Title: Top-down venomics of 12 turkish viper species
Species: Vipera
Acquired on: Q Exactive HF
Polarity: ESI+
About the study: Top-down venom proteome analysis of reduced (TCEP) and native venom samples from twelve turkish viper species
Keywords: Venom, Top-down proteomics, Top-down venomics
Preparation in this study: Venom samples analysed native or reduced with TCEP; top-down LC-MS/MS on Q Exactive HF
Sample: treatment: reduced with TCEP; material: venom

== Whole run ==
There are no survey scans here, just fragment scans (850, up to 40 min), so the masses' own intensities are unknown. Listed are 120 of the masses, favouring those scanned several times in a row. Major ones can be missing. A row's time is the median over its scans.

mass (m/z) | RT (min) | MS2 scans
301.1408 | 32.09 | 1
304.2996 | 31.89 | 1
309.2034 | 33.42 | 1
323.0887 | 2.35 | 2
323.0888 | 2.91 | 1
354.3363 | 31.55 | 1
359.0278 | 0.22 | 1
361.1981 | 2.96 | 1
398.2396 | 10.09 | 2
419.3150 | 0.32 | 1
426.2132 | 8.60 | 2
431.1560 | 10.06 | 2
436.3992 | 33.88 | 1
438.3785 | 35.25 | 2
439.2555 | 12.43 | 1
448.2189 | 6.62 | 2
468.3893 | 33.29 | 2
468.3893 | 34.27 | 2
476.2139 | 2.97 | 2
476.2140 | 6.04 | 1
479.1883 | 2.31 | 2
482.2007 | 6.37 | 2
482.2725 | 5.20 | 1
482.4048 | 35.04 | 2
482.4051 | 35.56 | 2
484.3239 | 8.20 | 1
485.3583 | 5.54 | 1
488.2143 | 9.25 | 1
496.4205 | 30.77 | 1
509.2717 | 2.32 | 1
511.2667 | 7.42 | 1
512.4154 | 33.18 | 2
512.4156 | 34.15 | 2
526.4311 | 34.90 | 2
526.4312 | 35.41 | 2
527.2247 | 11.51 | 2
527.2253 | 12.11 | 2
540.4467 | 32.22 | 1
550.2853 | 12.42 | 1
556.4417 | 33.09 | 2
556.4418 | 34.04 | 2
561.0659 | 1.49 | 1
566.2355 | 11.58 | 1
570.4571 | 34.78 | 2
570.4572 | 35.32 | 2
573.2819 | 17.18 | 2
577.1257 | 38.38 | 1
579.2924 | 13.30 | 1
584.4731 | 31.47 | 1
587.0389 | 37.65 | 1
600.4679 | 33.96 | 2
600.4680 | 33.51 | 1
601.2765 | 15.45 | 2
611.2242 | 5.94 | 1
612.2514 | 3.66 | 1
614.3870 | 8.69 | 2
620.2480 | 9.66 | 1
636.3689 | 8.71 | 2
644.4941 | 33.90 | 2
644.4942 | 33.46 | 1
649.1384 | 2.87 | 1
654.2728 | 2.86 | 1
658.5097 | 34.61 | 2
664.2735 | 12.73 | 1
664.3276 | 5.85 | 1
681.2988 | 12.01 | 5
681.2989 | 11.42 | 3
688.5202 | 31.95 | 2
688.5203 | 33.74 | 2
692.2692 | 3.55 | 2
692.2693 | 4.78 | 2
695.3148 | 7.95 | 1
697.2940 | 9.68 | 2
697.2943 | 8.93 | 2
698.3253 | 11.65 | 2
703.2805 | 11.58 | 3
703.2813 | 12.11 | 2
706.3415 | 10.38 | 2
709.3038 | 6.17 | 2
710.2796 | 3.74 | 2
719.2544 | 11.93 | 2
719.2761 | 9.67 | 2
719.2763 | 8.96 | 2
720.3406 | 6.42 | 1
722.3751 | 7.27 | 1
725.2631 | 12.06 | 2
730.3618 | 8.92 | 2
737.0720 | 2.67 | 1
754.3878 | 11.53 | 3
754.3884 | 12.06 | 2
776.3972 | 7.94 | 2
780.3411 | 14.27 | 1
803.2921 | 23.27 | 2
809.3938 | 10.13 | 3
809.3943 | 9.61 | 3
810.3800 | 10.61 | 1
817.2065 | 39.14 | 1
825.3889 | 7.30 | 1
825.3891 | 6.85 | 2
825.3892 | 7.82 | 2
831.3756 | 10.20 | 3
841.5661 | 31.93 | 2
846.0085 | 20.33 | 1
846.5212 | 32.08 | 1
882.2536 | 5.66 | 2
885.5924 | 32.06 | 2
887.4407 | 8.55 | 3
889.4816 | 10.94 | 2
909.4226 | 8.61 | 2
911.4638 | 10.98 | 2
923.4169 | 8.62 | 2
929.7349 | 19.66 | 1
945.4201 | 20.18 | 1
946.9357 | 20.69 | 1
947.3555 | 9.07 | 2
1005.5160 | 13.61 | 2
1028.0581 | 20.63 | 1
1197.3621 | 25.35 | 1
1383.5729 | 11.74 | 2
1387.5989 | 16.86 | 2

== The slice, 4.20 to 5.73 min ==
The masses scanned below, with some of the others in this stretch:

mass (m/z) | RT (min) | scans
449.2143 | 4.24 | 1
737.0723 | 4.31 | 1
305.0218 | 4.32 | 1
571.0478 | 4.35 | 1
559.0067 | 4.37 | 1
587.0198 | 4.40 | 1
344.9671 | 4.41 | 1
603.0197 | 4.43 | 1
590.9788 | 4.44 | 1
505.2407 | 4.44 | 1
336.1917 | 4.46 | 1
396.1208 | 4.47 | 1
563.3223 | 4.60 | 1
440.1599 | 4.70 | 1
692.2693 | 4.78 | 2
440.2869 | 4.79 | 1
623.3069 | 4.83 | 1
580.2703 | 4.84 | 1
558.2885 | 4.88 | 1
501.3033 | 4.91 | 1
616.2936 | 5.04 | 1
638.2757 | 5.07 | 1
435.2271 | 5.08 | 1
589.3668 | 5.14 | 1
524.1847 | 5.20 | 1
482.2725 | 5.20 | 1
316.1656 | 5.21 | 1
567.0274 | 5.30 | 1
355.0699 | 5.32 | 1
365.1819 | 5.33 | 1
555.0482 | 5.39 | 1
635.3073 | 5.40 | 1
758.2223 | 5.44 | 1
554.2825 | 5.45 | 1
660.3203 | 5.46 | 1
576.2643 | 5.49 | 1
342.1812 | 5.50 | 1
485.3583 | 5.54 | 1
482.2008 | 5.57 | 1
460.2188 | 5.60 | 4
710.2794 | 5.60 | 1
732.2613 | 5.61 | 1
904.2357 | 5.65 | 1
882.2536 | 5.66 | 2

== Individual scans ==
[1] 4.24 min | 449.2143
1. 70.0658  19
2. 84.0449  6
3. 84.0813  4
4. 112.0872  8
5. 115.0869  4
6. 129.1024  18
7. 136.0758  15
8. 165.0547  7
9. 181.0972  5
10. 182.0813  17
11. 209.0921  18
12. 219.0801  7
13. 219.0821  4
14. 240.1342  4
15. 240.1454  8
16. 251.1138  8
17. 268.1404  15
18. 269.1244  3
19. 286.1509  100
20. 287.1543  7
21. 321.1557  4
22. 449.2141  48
Ion C20H29N6O6+, likely [M+H]+ of C20H28N6O6; structure open. Class: Polypeptides.
Assigned peaks:
- 449.2141: precursor
- 321.1557: C15H21N4O4+
- 286.1509: C11H20N5O4+
- 268.1404: C11H18N5O3+
- 251.1138: C11H15N4O3+
- 240.1342: C11H18N3O3+
- 209.0921: C10H13N2O3+
- 182.0813: C9H12NO3+
- 181.0972: C9H13N2O2+
- 165.0547: C9H9O3+
- 136.0758: C8H10NO+
- 129.1024: C6H13N2O+
- 115.0869: C5H11N2O+
- 112.0872: C5H10N3+
- 84.0449: C4H6NO+
- 70.0658: C4H8N+

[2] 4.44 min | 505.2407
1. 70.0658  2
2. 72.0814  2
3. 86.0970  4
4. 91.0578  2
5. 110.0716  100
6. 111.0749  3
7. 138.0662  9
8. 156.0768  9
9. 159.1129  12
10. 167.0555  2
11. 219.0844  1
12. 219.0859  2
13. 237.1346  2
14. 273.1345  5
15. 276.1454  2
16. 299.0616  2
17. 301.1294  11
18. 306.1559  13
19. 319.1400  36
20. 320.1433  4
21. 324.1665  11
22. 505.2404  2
Ion C23H33N6O7+, likely [M+H]+ of C23H32N6O7; structure open. Class: Polypeptides.
Possible structures for C23H32N6O7 [M+H]+ (probability):
- CC(C)C(NC(=O)C(N)CO)C(=O)NC(Cc1cnc[nH]1)C(=O)NC(Cc1ccc(O)cc1)C(=O)O (in silico) 0.18
- other 0.82
Assigned peaks:
- 505.2404: precursor
- 324.1665: C14H22N5O4+
- 319.1400: C15H19N4O4+
- 159.1129: C7H15N2O2+
- 156.0768: C6H10N3O2+
- 138.0662: C6H8N3O+
- 110.0716: C5H8N3+

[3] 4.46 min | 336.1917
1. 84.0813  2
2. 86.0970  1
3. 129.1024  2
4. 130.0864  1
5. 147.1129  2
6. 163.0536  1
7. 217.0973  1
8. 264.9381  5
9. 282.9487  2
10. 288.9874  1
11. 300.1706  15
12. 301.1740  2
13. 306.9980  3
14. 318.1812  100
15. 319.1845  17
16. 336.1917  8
Ion C17H26N3O4+, likely [M+H]+ of C17H25N3O4; structure open.
Assigned peaks:
- 336.1917: precursor
- 318.1812: C17H24N3O3+ (loss of H2O)
- 300.1706: C17H22N3O2+ (loss of 2 H2O)

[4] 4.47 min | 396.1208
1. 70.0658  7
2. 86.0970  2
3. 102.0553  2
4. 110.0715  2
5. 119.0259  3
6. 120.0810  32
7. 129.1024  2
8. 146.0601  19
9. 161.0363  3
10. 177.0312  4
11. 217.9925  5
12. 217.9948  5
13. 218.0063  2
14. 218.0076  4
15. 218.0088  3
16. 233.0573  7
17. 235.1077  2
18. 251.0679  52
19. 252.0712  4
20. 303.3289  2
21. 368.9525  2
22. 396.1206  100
Small ions: 120.0810 C8H10N+, 70.0658 C4H8N+. Possible markers: 120.0810 (phenylalanine immonium). No confident formula. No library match.

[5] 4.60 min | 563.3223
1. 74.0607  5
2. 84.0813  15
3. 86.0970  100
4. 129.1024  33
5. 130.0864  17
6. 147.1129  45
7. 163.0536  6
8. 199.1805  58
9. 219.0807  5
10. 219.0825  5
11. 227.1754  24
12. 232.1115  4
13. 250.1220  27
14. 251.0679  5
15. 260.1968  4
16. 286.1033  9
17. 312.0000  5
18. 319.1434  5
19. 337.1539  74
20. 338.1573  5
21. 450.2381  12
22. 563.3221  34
Tentative composition C24H47N6O7S+.
Possible structures for C24H46N6O7S [M+H]+ (probability):
- CCC(C)C(N)C(=O)NC(CO)C(=O)NC(C(=O)NC(CS)C(=O)NC(CCCCN)C(=O)O)C(C)CC (in silico) 0.11
- other 0.89
Assigned peaks:
- 563.3221: precursor
- 450.2381: C18H36N5O6S+
- 337.1539: C12H25N4O5S+
- 319.1434: C12H23N4O4S+
- 286.1033: C11H16N3O6+
- 260.1968: C12H26N3O3+
- 232.1115: C9H18N3O2S+
- 227.1754: C12H23N2O2+
- 199.1805: C11H23N2O+
- 163.0536: C5H11N2O2S+
- 147.1129: C6H15N2O2+
- 130.0864: C6H12NO2+
- 129.1024: C6H13N2O+
- 86.0970: C5H12N+
- 84.0813: C5H10N+
- 74.0607: C3H8NO+

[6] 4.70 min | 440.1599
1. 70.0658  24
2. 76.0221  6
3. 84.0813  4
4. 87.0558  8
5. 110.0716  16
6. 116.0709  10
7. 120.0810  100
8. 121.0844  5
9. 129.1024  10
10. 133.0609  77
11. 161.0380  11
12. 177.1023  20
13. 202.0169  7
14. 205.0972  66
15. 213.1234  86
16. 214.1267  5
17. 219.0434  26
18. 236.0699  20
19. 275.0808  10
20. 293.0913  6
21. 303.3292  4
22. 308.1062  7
Ion C18H26N5O6S+, likely [M+H]+ of C18H25N5O6S; structure open.
Possible structures for C18H25N5O6S [M+H]+ (probability):
- NC(=O)CC(NC(=O)C(CS)NC(=O)CNC(=O)C(N)Cc1ccccc1)C(=O)O (in silico) 0.16
- other 0.84
Assigned peaks:
- 308.1062: C14H18N3O3S+
- 219.0434: C7H11N2O4S+
- 213.1234: C10H17N2O3+
- 205.0972: C11H13N2O2+
- 202.0169: C7H8NO4S+
- 177.1023: C10H13N2O+
- 161.0380: C5H9N2O2S+
- 133.0609: C4H9N2O3+
- 129.1024: C6H13N2O+
- 120.0810: C8H10N+
- 116.0709: C5H10NO2+
- 110.0716: C5H8N3+
- 87.0558: C3H7N2O+
- 76.0221: C2H6NS+
- 70.0658: C4H8N+

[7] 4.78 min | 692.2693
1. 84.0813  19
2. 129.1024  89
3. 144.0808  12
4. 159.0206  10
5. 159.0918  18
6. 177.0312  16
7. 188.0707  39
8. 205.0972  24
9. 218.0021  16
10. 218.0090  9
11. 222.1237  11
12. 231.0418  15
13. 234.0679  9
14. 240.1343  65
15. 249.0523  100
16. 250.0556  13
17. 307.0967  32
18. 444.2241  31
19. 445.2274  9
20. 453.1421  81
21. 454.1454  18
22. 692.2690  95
Small ions: 159.0918 C10H11N2+, 144.0808 C10H10N+, 129.1024 C6H13N2O+, 84.0813 C5H10N+. Possible markers: 159.0918 (tryptophan immonium), 84.0813 (lysine or pipecolate immonium). No confident formula. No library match.

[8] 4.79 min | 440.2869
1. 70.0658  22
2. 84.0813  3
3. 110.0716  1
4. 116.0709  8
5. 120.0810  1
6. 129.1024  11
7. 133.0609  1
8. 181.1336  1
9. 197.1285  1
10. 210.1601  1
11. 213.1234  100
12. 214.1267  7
Ion C21H38N5O5+, likely [M+H]+ of C21H37N5O5; structure open.
Possible structures for C21H37N5O5 [M+H]+ (probability):
- CC(C)C(NC(=O)C(N)CCCCN)C(=O)N1CCCC1C(=O)N1CCCC1C(=O)O (in silico) 0.16
- other 0.84
Assigned peaks:
- 213.1234: C10H17N2O3+
- 129.1024: C6H13N2O+
- 116.0709: C5H10NO2+
- 70.0658: C4H8N+

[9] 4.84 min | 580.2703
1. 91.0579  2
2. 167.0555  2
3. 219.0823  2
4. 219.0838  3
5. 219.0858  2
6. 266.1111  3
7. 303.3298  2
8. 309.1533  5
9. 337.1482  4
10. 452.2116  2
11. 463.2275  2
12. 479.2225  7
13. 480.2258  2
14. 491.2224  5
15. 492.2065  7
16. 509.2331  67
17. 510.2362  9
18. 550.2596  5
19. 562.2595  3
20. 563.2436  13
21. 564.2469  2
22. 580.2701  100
Candidate ion formulas, none certain: C28H42N3O8S+ 0.10. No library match.

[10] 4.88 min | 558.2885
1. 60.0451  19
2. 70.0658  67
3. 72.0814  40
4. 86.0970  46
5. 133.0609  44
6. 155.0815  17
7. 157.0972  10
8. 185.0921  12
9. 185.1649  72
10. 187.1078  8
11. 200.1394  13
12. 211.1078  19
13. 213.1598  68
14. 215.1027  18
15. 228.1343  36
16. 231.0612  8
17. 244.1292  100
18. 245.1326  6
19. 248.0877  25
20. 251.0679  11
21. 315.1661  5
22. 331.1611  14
Tentative composition C23H40N7O9+. This spectrum alone may not be enough to confirm it.
Assigned peaks:
- 248.0877: C8H14N3O6+
- 244.1292: C10H18N3O4+
- 231.0612: C8H11N2O6+
- 228.1343: C10H18N3O3+
- 215.1027: C9H15N2O4+
- 213.1598: C11H21N2O2+
- 211.1078: C10H15N2O3+
- 200.1394: C9H18N3O2+
- 187.1078: C8H15N2O3+
- 185.1649: C10H21N2O+
- 185.0921: C8H13N2O3+
- 157.0972: C7H13N2O2+
- 155.0815: C7H11N2O2+
- 133.0609: C4H9N2O3+
- 86.0970: C5H12N+
- 72.0814: C4H10N+
- 70.0658: C4H8N+
- 60.0451: C2H6NO+

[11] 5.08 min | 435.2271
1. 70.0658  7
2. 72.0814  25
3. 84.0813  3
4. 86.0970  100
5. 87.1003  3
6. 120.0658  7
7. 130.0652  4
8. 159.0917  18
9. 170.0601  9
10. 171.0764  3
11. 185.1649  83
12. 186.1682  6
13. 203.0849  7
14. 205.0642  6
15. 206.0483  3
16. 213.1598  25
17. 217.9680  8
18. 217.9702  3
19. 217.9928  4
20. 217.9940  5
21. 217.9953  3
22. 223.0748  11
Ion C18H35N4O6S+, likely [M+H]+ of C18H34N4O6S; structure open.
Assigned peaks:
- 223.0748: C7H15N2O4S+
- 213.1598: C11H21N2O2+
- 205.0642: C7H13N2O3S+
- 203.0849: C8H15N2O2S+
- 185.1649: C10H21N2O+
- 159.0917: C10H11N2+
- 130.0652: C9H8N+
- 120.0658: C4H10NO3+
- 86.0970: C5H12N+
- 72.0814: C4H10N+
- 70.0658: C4H8N+

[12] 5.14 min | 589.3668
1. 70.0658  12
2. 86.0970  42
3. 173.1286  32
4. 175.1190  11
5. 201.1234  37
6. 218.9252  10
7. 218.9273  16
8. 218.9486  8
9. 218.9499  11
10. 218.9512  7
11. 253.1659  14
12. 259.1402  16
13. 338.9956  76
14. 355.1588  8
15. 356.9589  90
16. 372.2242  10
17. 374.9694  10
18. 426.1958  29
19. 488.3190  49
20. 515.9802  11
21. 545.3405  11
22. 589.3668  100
Small ions: 86.0970 C5H12N+, 70.0658 C4H8N+. Possible markers: 86.0970 (leucine or isoleucine immonium). No confident formula. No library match.

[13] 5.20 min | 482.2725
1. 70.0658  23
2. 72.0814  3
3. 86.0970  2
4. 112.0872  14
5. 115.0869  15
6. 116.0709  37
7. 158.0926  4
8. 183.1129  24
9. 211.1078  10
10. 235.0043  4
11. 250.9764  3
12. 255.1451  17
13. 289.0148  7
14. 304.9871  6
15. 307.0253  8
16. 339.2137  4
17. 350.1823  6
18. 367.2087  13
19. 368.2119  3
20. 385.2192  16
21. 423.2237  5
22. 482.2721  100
Ion C21H36N7O6+, likely [M+H]+ of C21H35N7O6; structure open. This scan alone may not settle the call.
Assigned peaks:
- 482.2721: precursor
- 385.2192: C16H29N6O5+ (loss of C5H7NO)
- 367.2087: C16H27N6O4+
- 350.1823: C16H24N5O4+
- 339.2137: C15H27N6O3+
- 255.1451: C11H19N4O3+
- 211.1078: C10H15N2O3+
- 183.1129: C9H15N2O2+
- 158.0926: C6H12N3O2+
- 116.0709: C5H10NO2+
- 115.0869: C5H11N2O+
- 112.0872: C5H10N3+
- 86.0970: C5H12N+
- 72.0814: C4H10N+
- 70.0658: C4H8N+

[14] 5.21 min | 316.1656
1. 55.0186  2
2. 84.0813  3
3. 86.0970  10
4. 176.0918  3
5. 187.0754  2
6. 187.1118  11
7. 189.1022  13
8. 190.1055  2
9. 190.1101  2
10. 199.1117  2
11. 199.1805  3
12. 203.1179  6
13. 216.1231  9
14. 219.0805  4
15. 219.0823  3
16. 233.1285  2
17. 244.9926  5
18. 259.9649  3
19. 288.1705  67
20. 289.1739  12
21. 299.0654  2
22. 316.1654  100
Ion C17H22N3O3+, likely [M+H]+ of C17H21N3O3; structure open.
Assigned peaks:
- 316.1654: precursor
- 288.1705: C16H22N3O2+ (loss of CO)
- 219.0805: C16H11O+
- 203.1179: C12H15N2O+
- 189.1022: C11H13N2O+
- 187.1118: C13H15O+
- 86.0970: C5H12N+
- 84.0813: C5H10N+

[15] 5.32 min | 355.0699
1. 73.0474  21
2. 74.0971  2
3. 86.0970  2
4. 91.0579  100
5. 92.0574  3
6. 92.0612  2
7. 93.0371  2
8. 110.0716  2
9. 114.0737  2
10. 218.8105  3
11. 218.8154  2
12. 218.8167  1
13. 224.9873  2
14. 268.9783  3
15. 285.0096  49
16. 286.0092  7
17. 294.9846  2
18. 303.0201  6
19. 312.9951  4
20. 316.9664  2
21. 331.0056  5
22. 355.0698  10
Reads as siloxane background ion.

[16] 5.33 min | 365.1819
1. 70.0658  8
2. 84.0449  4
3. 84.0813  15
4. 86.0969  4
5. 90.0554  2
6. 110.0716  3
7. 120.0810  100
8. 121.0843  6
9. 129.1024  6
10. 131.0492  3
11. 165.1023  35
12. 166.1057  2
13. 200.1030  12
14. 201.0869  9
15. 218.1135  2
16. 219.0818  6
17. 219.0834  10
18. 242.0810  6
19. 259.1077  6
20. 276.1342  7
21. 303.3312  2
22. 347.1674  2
Tentatively Phe-Gln-Ala, CC(NC(=O)C(CCC(N)=O)NC(=O)C(N)Cc1ccccc1)C(=O)O or a related isomer (C17H24N4O5, [M+H]+).
Assigned peaks:
- 276.1342: C14H18N3O3+ (loss of C3H7NO2)
- 259.1077: C14H15N2O3+
- 242.0810: C14H12NO3+
- 201.0869: C8H13N2O4+
- 200.1030: C8H14N3O3+
- 165.1023: C9H13N2O+
- 129.1024: C6H13N2O+
- 120.0810: C8H10N+
- 86.0969: C5H12N+
- 84.0813: C5H10N+
- 70.0658: C4H8N+

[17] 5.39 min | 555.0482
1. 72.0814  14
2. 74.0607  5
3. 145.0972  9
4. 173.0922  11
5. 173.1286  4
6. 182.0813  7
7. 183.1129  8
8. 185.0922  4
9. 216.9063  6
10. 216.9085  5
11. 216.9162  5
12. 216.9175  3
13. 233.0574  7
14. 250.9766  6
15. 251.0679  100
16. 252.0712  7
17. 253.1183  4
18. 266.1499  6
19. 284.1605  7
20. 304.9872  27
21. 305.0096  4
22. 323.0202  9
Small ions: 173.0922 C7H13N2O3+, 145.0972 C6H13N2O2+, 74.0607 C3H8NO+, 72.0814 C4H10N+. No confident formula. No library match.

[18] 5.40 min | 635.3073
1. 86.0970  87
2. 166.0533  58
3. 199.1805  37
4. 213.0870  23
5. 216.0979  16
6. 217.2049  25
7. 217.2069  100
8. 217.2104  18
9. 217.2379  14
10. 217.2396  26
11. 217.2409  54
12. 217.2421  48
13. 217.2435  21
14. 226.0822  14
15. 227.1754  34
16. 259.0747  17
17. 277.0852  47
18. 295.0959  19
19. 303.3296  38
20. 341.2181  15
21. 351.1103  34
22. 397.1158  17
Tentative composition C34H43N4O8+. This spectrum alone may not be enough to confirm it.
Assigned peaks:
- 397.1158: C19H17N4O6+
- 351.1103: C18H15N4O4+
- 295.0959: C16H13N3O3+•
- 277.0852: C16H11N3O2+•
- 259.0747: C16H9N3O+•
- 227.1754: C12H23N2O2+
- 226.0822: C9H12N3O4+
- 217.2396: C11H29N4+
- 216.0979: C8H14N3O4+
- 213.0870: C9H13N2O4+
- 199.1805: C11H23N2O+
- 166.0533: C11H6N2+•
- 86.0970: C5H12N+

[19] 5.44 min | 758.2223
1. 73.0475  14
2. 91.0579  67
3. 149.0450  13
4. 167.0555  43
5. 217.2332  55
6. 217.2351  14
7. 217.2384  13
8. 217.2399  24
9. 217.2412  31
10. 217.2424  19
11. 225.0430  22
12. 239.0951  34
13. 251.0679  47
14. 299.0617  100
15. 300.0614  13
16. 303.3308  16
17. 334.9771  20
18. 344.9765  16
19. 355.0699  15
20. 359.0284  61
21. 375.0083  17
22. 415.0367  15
Reads as siloxane background ion. This scan alone may not settle the call.

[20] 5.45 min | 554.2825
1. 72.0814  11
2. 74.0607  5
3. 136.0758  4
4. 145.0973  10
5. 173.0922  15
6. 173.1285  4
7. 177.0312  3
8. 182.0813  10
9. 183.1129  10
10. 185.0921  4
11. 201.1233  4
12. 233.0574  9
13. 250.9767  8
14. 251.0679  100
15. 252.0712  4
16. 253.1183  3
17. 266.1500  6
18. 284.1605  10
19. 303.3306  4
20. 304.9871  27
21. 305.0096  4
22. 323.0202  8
Small ions: 173.0922 C7H13N2O3+, 145.0973 C6H13N2O2+, 72.0814 C4H10N+. No confident formula. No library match.

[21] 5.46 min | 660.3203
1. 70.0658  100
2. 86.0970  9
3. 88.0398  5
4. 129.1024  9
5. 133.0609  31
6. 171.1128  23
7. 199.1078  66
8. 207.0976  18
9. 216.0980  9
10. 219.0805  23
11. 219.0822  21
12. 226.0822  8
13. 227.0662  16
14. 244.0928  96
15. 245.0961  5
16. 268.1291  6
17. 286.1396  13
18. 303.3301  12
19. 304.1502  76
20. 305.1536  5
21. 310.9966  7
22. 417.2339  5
Small ions: 129.1024 C6H13N2O+, 86.0970 C5H12N+, 70.0658 C4H8N+. Possible markers: 70.0658 (proline immonium). No confident formula. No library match.

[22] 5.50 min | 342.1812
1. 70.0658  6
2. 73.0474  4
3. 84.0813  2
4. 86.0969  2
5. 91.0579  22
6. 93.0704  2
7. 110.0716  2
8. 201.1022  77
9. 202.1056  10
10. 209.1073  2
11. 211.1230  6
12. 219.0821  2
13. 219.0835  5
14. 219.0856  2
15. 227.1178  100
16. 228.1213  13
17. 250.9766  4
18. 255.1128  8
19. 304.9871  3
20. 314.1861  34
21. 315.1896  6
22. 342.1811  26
Tentative composition C19H24N3O3+.
Assigned peaks:
- 342.1811: precursor
- 314.1861: C18H24N3O2+ (loss of CO)
- 255.1128: C15H15N2O2+ (loss of C4H9NO)
- 227.1178: C14H15N2O+
- 211.1230: C14H15N2+
- 201.1022: C12H13N2O+
- 70.0658: C4H8N+

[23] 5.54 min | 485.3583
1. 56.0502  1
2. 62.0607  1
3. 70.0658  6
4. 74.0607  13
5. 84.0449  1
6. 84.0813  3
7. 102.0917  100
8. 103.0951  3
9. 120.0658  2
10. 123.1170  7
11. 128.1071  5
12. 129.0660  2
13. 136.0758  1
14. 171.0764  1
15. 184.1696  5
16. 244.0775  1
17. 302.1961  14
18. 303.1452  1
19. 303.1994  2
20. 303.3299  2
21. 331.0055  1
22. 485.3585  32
Likely CC1(C)CC(OC(=O)CCC(=O)OC2CC(C)(C)N(CCO)C(C)(C)C2)CC(C)(C)N1CCO (C26H48N2O6, [M+H]+).
Possible structures for C26H48N2O6 [M+H]+ (probability):
- CC1(C)CC(OC(=O)CCC(=O)OC2CC(C)(C)N(CCO)C(C)(C)C2)CC(C)(C)N1CCO 0.71
- CCON1C(C)(C)CC(OC(=O)CCC(=O)OC2CC(C)(C)N(OCC)C(C)(C)C2)CC1(C)C 0.04
- other 0.25
Assigned peaks:
- 485.3585: precursor
- 302.1961: C15H28NO5+ (*OC(=O)CCC(=O)OC1CC(C)(C)N(CCO)C(C)(C)C1)
- 184.1696: C11H22NO+ (*C1CC(C)(C)N(CCO)C(C)(C)C1)
- 128.1071: C7H14NO+
- 123.1170: C9H15+
- 102.0917: C5H12NO+
- 74.0607: C3H8NO+
- 70.0658: C4H8N+

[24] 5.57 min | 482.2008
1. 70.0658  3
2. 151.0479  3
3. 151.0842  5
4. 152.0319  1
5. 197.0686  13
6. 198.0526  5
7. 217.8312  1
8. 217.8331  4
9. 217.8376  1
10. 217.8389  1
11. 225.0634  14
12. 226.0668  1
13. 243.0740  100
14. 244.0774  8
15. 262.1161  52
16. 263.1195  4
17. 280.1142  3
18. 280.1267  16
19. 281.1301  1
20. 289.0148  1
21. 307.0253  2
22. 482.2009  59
Ion C22H29N5NaO6+, likely [M+Na]+ of C22H29N5O6; structure open. Class: Carboxylic acids and derivatives.
Possible structures for C22H29N5O6 [M+Na]+ (probability):
- NCCCCC(NC(=O)C1CCC(=O)N1)C(=O)NC(Cc1c[nH]c2ccc(O)cc12)C(=O)O (in silico) 0.22
- other 0.78
Assigned peaks:
- 482.2009: precursor
- 198.0526: C10H9NNaO2+
- 197.0686: C10H10N2NaO+
- 151.0842: C6H12N2NaO+

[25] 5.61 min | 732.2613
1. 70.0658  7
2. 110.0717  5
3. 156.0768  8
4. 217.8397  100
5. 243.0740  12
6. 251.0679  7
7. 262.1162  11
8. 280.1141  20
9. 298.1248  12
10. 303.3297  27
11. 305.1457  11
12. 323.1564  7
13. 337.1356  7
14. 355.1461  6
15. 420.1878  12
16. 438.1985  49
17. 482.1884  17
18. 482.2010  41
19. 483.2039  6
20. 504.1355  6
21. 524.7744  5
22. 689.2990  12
Small ions: 156.0768 C6H10N3O2+, 110.0717 C5H8N3+, 70.0658 C4H8N+. No confident formula. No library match.

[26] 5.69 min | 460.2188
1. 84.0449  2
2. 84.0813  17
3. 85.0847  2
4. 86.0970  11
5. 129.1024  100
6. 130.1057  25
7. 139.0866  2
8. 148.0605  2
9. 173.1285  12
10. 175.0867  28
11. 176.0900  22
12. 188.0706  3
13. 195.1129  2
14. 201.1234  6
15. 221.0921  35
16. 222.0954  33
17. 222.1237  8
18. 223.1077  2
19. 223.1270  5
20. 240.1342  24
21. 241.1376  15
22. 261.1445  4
Ion C22H30N5O6+, likely [M+H]+ of C22H29N5O6; structure open. Class: Carboxylic acids and derivatives.
Possible structures for C22H29N5O6 [M+H]+ (probability):
- NCCCCC(NC(=O)C1CCC(=O)N1)C(=O)NC(Cc1c[nH]c2ccc(O)cc12)C(=O)O (in silico) 0.17
- NCCCCC(NC(=O)C1CCC(=O)N1)C(=O)NC(CC1C(=O)Nc2ccccc21)C(=O)O (in silico) 0.03
- other 0.80
Assigned peaks:
- 261.1445: C11H21N2O5+
- 240.1342: C11H18N3O3+
- 222.1237: C11H16N3O2+
- 221.0921: C11H13N2O3+
- 201.1234: C9H17N2O3+
- 175.0867: C10H11N2O+
- 173.1285: C8H17N2O2+
- 129.1024: C6H13N2O+
- 86.0970: C5H12N+
- 84.0813: C5H10N+

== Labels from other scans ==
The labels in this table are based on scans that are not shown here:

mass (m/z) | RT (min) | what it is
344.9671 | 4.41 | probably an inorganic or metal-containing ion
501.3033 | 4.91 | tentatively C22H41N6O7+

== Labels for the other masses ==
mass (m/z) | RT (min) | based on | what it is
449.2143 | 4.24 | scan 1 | probably C20H28N6O6 [M+H]+
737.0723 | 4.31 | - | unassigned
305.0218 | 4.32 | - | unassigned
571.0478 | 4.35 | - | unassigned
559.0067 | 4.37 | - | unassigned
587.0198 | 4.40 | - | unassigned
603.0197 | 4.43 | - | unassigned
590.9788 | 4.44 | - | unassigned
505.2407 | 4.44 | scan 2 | probably C23H32N6O7 [M+H]+
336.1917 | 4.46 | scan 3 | probably C17H25N3O4 [M+H]+
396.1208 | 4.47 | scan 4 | unassigned
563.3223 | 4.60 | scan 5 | tentatively C24H47N6O7S+
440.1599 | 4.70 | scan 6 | probably C18H25N5O6S [M+H]+
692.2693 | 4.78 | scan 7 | unassigned
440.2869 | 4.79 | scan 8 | probably C21H37N5O5 [M+H]+
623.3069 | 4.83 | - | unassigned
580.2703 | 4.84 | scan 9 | unassigned
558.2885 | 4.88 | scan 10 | tentatively C23H40N7O9+
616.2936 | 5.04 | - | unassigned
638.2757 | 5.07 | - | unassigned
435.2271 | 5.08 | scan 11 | probably C18H34N4O6S [M+H]+
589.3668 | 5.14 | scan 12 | unassigned
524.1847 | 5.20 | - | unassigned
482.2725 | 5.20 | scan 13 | probably C21H35N7O6 [M+H]+
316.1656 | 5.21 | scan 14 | probably C17H21N3O3 [M+H]+
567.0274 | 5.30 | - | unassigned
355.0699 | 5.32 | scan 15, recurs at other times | probably a siloxane background ion (perhaps background, or a peak's tail)
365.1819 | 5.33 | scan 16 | tentatively Phe-Gln-Ala or an isomer, C17H24N4O5 [M+H]+
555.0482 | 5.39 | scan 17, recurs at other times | unassigned (perhaps background, or a peak's tail)
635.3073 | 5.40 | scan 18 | tentatively C34H43N4O8+
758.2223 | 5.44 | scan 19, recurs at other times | probably a siloxane background ion (perhaps background, or a peak's tail)
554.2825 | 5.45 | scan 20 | unassigned
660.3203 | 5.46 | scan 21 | unassigned
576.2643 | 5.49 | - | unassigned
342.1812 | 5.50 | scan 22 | tentatively C19H24N3O3+
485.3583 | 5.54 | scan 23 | likely CC1(C)CC(OC(=O)CCC(=O)OC2CC(C)(C)N(CCO)C(C)(C)C2)CC(C)(C)N1CCO, C26H48N2O6 [M+H]+, usually a lab contaminant
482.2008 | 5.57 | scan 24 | probably C22H29N5O6 [M+Na]+
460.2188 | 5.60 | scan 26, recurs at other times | probably C22H29N5O6 [M+H]+ (perhaps background, or a peak's tail)
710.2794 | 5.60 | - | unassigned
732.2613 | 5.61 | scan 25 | unassigned
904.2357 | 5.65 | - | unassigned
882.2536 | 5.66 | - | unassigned